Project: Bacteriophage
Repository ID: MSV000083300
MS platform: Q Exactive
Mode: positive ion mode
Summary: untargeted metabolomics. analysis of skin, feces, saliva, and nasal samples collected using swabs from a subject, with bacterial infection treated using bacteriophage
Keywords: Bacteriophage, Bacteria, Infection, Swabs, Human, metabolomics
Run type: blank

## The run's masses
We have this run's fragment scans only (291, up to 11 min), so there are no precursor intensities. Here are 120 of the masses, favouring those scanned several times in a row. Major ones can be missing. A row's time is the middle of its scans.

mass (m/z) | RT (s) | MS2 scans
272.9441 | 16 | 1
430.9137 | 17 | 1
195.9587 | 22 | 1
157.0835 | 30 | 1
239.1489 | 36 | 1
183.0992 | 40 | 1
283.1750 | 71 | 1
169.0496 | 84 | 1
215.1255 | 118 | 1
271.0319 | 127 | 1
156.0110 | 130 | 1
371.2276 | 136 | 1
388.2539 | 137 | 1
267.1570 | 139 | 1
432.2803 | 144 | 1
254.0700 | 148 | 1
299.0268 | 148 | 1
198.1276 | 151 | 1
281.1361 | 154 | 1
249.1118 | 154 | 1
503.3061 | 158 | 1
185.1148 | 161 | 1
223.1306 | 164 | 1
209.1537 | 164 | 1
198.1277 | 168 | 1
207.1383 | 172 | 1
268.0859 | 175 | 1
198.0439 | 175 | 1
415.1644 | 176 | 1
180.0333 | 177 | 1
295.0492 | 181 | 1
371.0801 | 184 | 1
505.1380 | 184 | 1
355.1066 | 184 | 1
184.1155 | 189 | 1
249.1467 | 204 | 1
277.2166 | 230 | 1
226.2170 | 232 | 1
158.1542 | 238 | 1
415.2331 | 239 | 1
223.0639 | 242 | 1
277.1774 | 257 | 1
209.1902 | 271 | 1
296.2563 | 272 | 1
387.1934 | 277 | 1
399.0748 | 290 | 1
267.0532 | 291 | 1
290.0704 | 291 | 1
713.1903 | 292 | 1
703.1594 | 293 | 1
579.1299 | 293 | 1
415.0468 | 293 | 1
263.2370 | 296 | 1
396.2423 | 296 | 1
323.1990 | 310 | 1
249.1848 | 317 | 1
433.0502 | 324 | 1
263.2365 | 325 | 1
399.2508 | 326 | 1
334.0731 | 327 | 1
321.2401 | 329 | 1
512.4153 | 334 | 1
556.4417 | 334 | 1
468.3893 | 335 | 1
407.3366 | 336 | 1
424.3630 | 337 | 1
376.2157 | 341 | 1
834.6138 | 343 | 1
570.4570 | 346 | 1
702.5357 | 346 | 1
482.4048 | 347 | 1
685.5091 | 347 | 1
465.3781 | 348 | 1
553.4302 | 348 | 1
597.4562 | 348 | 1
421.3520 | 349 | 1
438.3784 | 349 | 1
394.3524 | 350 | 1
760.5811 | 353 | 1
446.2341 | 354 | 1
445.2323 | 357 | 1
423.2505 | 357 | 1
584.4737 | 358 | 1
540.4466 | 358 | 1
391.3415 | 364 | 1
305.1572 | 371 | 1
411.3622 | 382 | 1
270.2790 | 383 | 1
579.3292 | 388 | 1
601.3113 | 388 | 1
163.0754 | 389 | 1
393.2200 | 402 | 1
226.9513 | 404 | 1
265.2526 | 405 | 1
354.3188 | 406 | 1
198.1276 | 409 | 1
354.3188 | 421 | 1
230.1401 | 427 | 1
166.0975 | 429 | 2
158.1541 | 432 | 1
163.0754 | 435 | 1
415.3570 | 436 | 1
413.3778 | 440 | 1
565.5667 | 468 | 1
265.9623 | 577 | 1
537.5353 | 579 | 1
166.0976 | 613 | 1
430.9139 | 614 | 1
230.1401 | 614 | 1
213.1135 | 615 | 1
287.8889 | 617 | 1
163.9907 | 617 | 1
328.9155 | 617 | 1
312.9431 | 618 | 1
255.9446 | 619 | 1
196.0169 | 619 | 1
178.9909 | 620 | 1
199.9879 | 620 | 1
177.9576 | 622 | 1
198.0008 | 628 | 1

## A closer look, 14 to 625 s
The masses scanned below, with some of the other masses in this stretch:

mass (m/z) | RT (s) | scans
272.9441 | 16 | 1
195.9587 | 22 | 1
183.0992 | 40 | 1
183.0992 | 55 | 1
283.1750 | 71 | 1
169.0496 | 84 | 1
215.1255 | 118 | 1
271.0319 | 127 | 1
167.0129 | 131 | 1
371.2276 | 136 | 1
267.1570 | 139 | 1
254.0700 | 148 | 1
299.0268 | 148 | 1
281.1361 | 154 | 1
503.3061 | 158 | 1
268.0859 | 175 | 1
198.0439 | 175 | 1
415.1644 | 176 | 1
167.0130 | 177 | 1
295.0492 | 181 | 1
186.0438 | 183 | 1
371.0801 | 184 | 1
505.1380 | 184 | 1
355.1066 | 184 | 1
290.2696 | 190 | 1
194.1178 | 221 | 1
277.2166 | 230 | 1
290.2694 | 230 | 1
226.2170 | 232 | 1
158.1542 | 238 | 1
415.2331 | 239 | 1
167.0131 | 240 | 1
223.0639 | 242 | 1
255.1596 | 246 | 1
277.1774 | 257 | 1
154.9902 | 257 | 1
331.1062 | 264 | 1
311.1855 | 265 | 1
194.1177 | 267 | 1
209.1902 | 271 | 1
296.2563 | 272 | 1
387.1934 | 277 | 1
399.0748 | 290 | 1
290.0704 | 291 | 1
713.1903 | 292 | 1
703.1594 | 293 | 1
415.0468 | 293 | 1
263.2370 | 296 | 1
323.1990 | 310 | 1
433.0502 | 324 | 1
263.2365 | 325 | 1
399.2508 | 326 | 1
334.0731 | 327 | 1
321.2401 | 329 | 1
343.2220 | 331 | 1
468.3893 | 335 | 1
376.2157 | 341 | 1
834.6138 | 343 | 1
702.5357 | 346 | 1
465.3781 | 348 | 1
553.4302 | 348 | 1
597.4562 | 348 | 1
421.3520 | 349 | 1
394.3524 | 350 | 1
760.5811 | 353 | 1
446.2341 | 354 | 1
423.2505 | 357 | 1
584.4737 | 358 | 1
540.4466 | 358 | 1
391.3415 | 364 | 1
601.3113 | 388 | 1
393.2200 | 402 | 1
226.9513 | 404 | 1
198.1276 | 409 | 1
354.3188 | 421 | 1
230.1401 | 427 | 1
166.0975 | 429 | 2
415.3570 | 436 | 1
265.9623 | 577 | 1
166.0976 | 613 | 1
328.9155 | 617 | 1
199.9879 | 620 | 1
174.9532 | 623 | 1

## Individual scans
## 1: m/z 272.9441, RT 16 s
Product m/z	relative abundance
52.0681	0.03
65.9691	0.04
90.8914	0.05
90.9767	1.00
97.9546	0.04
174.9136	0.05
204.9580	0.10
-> Reads as inorganic or metal-containing ion. Estimated probability 0.65.

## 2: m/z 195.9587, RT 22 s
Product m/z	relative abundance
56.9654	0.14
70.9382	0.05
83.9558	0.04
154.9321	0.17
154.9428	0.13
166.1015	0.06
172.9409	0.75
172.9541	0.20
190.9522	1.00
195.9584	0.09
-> Reads as inorganic or metal-containing ion. Estimated probability 0.80.

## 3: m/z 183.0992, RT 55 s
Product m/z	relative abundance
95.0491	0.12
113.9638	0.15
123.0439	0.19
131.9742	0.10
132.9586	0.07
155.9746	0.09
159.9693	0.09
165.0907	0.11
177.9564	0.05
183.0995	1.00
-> Tentative composition C8H16NaO3+. May be an in-source fragment.

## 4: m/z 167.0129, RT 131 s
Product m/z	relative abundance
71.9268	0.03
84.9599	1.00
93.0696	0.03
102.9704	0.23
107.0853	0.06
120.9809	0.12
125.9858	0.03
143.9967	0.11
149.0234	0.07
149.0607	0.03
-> Reads as inorganic or metal-containing ion. Estimated probability 0.80.

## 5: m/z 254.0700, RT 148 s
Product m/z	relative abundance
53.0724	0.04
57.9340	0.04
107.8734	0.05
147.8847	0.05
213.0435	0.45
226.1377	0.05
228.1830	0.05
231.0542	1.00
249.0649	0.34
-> Reads as metal adduct ion. Estimated probability 0.73.

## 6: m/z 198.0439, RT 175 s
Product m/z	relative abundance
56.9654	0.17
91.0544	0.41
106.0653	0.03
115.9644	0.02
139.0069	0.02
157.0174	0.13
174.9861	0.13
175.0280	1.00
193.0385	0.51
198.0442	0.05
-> Reads as metal adduct ion. Estimated probability 0.65.

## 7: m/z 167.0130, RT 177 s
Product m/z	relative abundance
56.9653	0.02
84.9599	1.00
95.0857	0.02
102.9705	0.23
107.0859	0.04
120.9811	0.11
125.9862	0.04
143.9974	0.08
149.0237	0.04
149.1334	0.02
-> Reads as inorganic or metal-containing ion. Estimated probability 0.80.

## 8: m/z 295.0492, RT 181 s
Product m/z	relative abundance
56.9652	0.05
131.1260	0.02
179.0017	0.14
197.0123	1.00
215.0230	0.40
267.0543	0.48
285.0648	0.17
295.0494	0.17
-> Reads as metal adduct ion. Estimated probability 0.83.

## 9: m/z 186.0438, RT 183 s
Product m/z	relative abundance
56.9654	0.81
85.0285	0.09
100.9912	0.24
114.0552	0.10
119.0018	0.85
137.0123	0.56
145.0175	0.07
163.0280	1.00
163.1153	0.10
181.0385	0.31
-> Probably not a sample metabolite as such: calcium adduct ion, CaC6H12NO3+. Estimated probability 0.89.

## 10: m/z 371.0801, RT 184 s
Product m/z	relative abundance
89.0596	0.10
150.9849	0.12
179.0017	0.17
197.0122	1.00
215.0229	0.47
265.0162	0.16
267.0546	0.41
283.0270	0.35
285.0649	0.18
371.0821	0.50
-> Tentative formulas, best first: C16H19O8S+, score 0.73. Under C16H19O8S+: fragment formulas: 283.0270 C12H11O6S+, 267.0546 C9H15O7S+, 265.0162 C12H9O5S+, 215.0229 C5H11O7S+, 197.0122 C5H9O6S+, 179.0017 C5H7O5S+. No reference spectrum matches.

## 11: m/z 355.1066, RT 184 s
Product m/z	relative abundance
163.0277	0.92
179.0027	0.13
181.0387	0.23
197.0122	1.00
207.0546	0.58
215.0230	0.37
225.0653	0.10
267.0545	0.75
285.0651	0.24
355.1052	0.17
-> Reads as metal adduct ion. Estimated probability 0.88.

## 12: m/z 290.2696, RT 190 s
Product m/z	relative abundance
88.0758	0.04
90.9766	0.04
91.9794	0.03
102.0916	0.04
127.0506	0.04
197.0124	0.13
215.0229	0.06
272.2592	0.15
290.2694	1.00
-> Precursor loses H2O to 272.2592. Tentative composition C16H36NO3+.

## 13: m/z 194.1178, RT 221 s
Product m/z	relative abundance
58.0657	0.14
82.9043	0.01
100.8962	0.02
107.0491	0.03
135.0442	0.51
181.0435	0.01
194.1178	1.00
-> Precursor loses C3H9N to 135.0442. C11H16NO2+; most likely C11H16NO2 as [M]+. No structure assigned. Estimated probability 0.88.
Structure candidates for C11H16NO2 [M]+, most likely first: (4-carboxyphenyl)methyl-trimethylazanium, C[N+](C)(C)Cc1ccc(C(=O)O)cc1: 0.52; (3-carboxyphenyl)methyl-trimethylazanium, C[N+](C)(C)Cc1cccc(C(=O)O)c1: 0.06; other: 0.42

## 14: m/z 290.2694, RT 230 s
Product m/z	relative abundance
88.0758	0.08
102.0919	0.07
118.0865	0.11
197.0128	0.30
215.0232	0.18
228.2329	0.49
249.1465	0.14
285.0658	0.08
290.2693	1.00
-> Tentative composition C16H36NO3+. Estimated probability 0.70.

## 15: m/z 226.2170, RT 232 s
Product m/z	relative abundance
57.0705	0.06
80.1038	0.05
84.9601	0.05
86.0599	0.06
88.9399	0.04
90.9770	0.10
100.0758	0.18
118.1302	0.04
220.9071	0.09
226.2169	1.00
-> Composition C14H28NO+; not identified further. A better scan would help confirm this.

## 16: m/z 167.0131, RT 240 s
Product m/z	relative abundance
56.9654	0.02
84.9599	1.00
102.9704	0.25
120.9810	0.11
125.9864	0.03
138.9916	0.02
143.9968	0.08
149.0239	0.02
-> Reads as inorganic or metal-containing ion. Estimated probability 0.80.

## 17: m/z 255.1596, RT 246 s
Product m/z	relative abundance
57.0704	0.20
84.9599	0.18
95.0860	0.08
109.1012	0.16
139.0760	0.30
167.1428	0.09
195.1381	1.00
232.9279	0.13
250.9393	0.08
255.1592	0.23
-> Precursor loses C2H4O2 to 195.1381, C6H10O4 to 109.1012. C14H23O4+; most likely C14H22O4 as [M+H]+. No structure assigned. Estimated probability 0.90.

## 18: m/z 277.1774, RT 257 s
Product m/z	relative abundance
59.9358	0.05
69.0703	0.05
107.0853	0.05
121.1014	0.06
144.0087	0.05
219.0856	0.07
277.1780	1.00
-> Tentative composition C15H26NaO3+. A better scan would help confirm this.

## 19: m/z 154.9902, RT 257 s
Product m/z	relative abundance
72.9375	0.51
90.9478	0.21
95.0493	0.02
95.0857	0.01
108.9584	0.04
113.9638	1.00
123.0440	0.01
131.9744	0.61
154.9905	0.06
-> Reads as inorganic or metal-containing ion. Estimated probability 0.80.

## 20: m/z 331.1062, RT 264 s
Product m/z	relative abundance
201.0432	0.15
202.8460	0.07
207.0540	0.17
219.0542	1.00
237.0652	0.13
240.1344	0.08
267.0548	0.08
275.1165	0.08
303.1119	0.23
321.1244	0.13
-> Reads as metal adduct ion. Estimated probability 0.88.

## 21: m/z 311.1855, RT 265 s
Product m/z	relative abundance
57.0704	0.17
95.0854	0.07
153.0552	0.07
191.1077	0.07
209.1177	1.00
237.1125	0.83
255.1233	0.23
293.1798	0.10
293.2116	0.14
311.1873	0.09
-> Precursor loses C4H8 to 255.1233. C17H27O5+; most likely C17H26O5 as [M+H]+. No structure assigned. Estimated probability 0.81.

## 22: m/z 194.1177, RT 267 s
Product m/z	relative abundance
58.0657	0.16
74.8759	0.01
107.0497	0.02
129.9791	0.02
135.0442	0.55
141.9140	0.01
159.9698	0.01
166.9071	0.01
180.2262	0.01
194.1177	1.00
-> Precursor loses C3H9N to 135.0442. C11H16NO2+; most likely C11H16NO2 as [M]+. No structure assigned. Estimated probability 0.88.
Structure candidates for C11H16NO2 [M]+, most likely first: (4-carboxyphenyl)methyl-trimethylazanium, C[N+](C)(C)Cc1ccc(C(=O)O)cc1: 0.52; (3-carboxyphenyl)methyl-trimethylazanium, C[N+](C)(C)Cc1cccc(C(=O)O)c1: 0.06; other: 0.42

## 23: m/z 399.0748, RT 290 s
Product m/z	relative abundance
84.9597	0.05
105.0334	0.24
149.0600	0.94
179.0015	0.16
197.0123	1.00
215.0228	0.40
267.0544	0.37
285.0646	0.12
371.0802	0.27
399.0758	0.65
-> Fragments: 215.0228 C5H11O7S+, 197.0123 C5H9O6S+, 149.0600 C9H9O2+. The ion is best explained as C17H19O9S+.

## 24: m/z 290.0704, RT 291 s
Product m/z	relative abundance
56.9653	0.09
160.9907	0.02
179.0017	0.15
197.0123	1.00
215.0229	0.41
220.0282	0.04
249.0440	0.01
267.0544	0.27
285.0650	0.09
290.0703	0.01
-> Probably not a sample metabolite as such: calcium adduct ion, CaC13H16NO4+. Estimated probability 0.84.

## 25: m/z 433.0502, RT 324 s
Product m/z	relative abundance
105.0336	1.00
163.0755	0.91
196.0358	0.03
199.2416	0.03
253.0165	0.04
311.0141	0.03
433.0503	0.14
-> Formula: undetermined. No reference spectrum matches.

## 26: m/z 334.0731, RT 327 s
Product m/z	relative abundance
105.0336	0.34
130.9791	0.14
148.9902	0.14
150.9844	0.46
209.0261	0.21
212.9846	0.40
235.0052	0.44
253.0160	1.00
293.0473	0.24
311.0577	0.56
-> Probably not a sample metabolite as such: iron adduct ion, FeC15H20NO4+. Estimated probability 0.58.

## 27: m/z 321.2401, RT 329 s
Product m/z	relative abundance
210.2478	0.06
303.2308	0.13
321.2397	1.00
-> Precursor loses H2O to 303.2308. Tentative composition C18H34NaO3+. Another ion of the same compound would help confirm this. Estimated probability 0.84.

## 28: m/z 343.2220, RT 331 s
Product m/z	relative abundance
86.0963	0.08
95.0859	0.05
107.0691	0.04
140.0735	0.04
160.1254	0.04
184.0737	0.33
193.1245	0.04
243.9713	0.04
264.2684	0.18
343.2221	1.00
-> Small ions: 95.0859 C7H11+, 86.0963 C5H12N+. Formula: undetermined. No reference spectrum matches.

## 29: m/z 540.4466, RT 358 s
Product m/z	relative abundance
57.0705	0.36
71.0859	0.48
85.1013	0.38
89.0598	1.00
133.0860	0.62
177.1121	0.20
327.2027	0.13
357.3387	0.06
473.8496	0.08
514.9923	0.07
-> [M+NH4]+ of C28H58O8; a weak lead is CCCCCCCCCCCCCCOCCOCCOCCOCCOCCOCCOCCO or something close to it. Estimated probability 0.61. Likely class: Organooxygen compounds.

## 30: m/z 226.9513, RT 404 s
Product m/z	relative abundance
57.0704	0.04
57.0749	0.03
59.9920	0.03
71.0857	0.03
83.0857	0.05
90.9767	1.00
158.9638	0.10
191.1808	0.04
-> Reads as salt cluster ion. Estimated probability 0.97.

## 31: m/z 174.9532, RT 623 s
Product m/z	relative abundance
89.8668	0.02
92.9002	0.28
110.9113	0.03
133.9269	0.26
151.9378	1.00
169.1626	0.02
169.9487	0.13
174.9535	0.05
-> Reads as inorganic or metal-containing ion. Estimated probability 0.80.

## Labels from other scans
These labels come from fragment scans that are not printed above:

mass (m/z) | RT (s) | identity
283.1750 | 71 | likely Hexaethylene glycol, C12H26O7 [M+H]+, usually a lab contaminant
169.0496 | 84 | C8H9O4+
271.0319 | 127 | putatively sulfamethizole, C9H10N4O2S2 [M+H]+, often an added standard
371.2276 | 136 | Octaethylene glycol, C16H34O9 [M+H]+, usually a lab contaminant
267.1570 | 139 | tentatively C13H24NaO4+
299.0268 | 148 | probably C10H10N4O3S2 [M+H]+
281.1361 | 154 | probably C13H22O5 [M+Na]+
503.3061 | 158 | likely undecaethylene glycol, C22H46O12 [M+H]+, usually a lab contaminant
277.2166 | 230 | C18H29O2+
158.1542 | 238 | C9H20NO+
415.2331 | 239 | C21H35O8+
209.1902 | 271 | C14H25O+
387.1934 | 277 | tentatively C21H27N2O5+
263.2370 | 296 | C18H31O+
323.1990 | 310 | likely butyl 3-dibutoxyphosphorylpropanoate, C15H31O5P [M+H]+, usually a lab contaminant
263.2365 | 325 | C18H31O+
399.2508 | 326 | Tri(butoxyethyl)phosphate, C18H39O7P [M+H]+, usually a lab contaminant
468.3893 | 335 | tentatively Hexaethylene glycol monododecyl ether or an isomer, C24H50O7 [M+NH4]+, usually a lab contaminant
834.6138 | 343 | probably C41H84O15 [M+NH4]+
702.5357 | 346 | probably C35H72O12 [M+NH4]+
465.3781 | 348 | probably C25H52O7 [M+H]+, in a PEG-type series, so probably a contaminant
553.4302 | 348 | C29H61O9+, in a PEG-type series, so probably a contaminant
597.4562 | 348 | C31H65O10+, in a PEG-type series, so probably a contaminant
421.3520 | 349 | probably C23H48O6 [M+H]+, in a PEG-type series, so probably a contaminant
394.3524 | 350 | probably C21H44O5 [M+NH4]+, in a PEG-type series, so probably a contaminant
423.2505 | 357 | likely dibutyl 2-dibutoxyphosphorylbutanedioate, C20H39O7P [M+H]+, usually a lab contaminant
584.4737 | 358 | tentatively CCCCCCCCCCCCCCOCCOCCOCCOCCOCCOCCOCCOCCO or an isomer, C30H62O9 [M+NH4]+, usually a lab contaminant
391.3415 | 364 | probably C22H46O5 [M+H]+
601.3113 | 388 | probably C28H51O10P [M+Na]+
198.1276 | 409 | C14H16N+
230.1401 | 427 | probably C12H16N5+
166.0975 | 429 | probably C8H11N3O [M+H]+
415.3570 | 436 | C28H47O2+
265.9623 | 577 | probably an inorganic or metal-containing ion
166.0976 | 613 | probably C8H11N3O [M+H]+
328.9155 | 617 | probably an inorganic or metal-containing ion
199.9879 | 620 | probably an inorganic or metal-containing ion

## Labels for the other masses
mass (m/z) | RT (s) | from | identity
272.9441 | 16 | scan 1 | probably an inorganic or metal-containing ion
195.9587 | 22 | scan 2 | probably an inorganic or metal-containing ion
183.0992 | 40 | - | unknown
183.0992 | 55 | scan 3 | tentatively C8H16NaO3+
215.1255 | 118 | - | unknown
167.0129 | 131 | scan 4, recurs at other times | probably an inorganic or metal-containing ion (perhaps background, or a peak's tail)
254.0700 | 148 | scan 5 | probably a metal adduct ion
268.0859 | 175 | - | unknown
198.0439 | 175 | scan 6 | probably a metal adduct ion
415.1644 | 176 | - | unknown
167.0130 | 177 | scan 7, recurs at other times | probably an inorganic or metal-containing ion (perhaps background, or a peak's tail)
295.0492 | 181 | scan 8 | probably a metal adduct ion
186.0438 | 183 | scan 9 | probably a calcium adduct ion
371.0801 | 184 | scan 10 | unknown
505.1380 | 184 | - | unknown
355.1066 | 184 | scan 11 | probably a metal adduct ion
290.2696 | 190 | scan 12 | tentatively C16H36NO3+
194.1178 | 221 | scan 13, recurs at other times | probably C11H16NO2 [M]+ (perhaps background, or a peak's tail)
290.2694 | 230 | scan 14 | tentatively C16H36NO3+
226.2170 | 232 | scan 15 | probably C14H28NO+
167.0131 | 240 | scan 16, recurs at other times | probably an inorganic or metal-containing ion (perhaps background, or a peak's tail)
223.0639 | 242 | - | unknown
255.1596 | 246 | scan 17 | probably C14H22O4 [M+H]+
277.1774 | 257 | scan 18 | tentatively C15H26NaO3+
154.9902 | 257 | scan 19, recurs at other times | probably an inorganic or metal-containing ion (perhaps background, or a peak's tail)
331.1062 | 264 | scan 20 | probably a metal adduct ion
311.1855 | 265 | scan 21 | probably C17H26O5 [M+H]+
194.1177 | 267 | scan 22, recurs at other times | probably C11H16NO2 [M]+ (perhaps background, or a peak's tail)
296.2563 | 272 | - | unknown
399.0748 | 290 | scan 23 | C17H19O9S+
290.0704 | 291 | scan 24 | probably a calcium adduct ion
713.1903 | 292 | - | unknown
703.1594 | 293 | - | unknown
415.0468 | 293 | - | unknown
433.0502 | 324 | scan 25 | unknown
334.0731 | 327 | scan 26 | probably an iron adduct ion
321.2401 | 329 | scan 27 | tentatively C18H34NaO3+
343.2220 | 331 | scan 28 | unknown
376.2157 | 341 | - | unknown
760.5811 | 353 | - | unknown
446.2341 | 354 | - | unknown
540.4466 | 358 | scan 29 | tentatively CCCCCCCCCCCCCCOCCOCCOCCOCCOCCOCCOCCO or an isomer, C28H58O8 [M+NH4]+, usually a lab contaminant
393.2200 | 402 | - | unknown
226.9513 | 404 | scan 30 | probably a salt cluster ion
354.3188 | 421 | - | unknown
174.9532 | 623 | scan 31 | probably an inorganic or metal-containing ion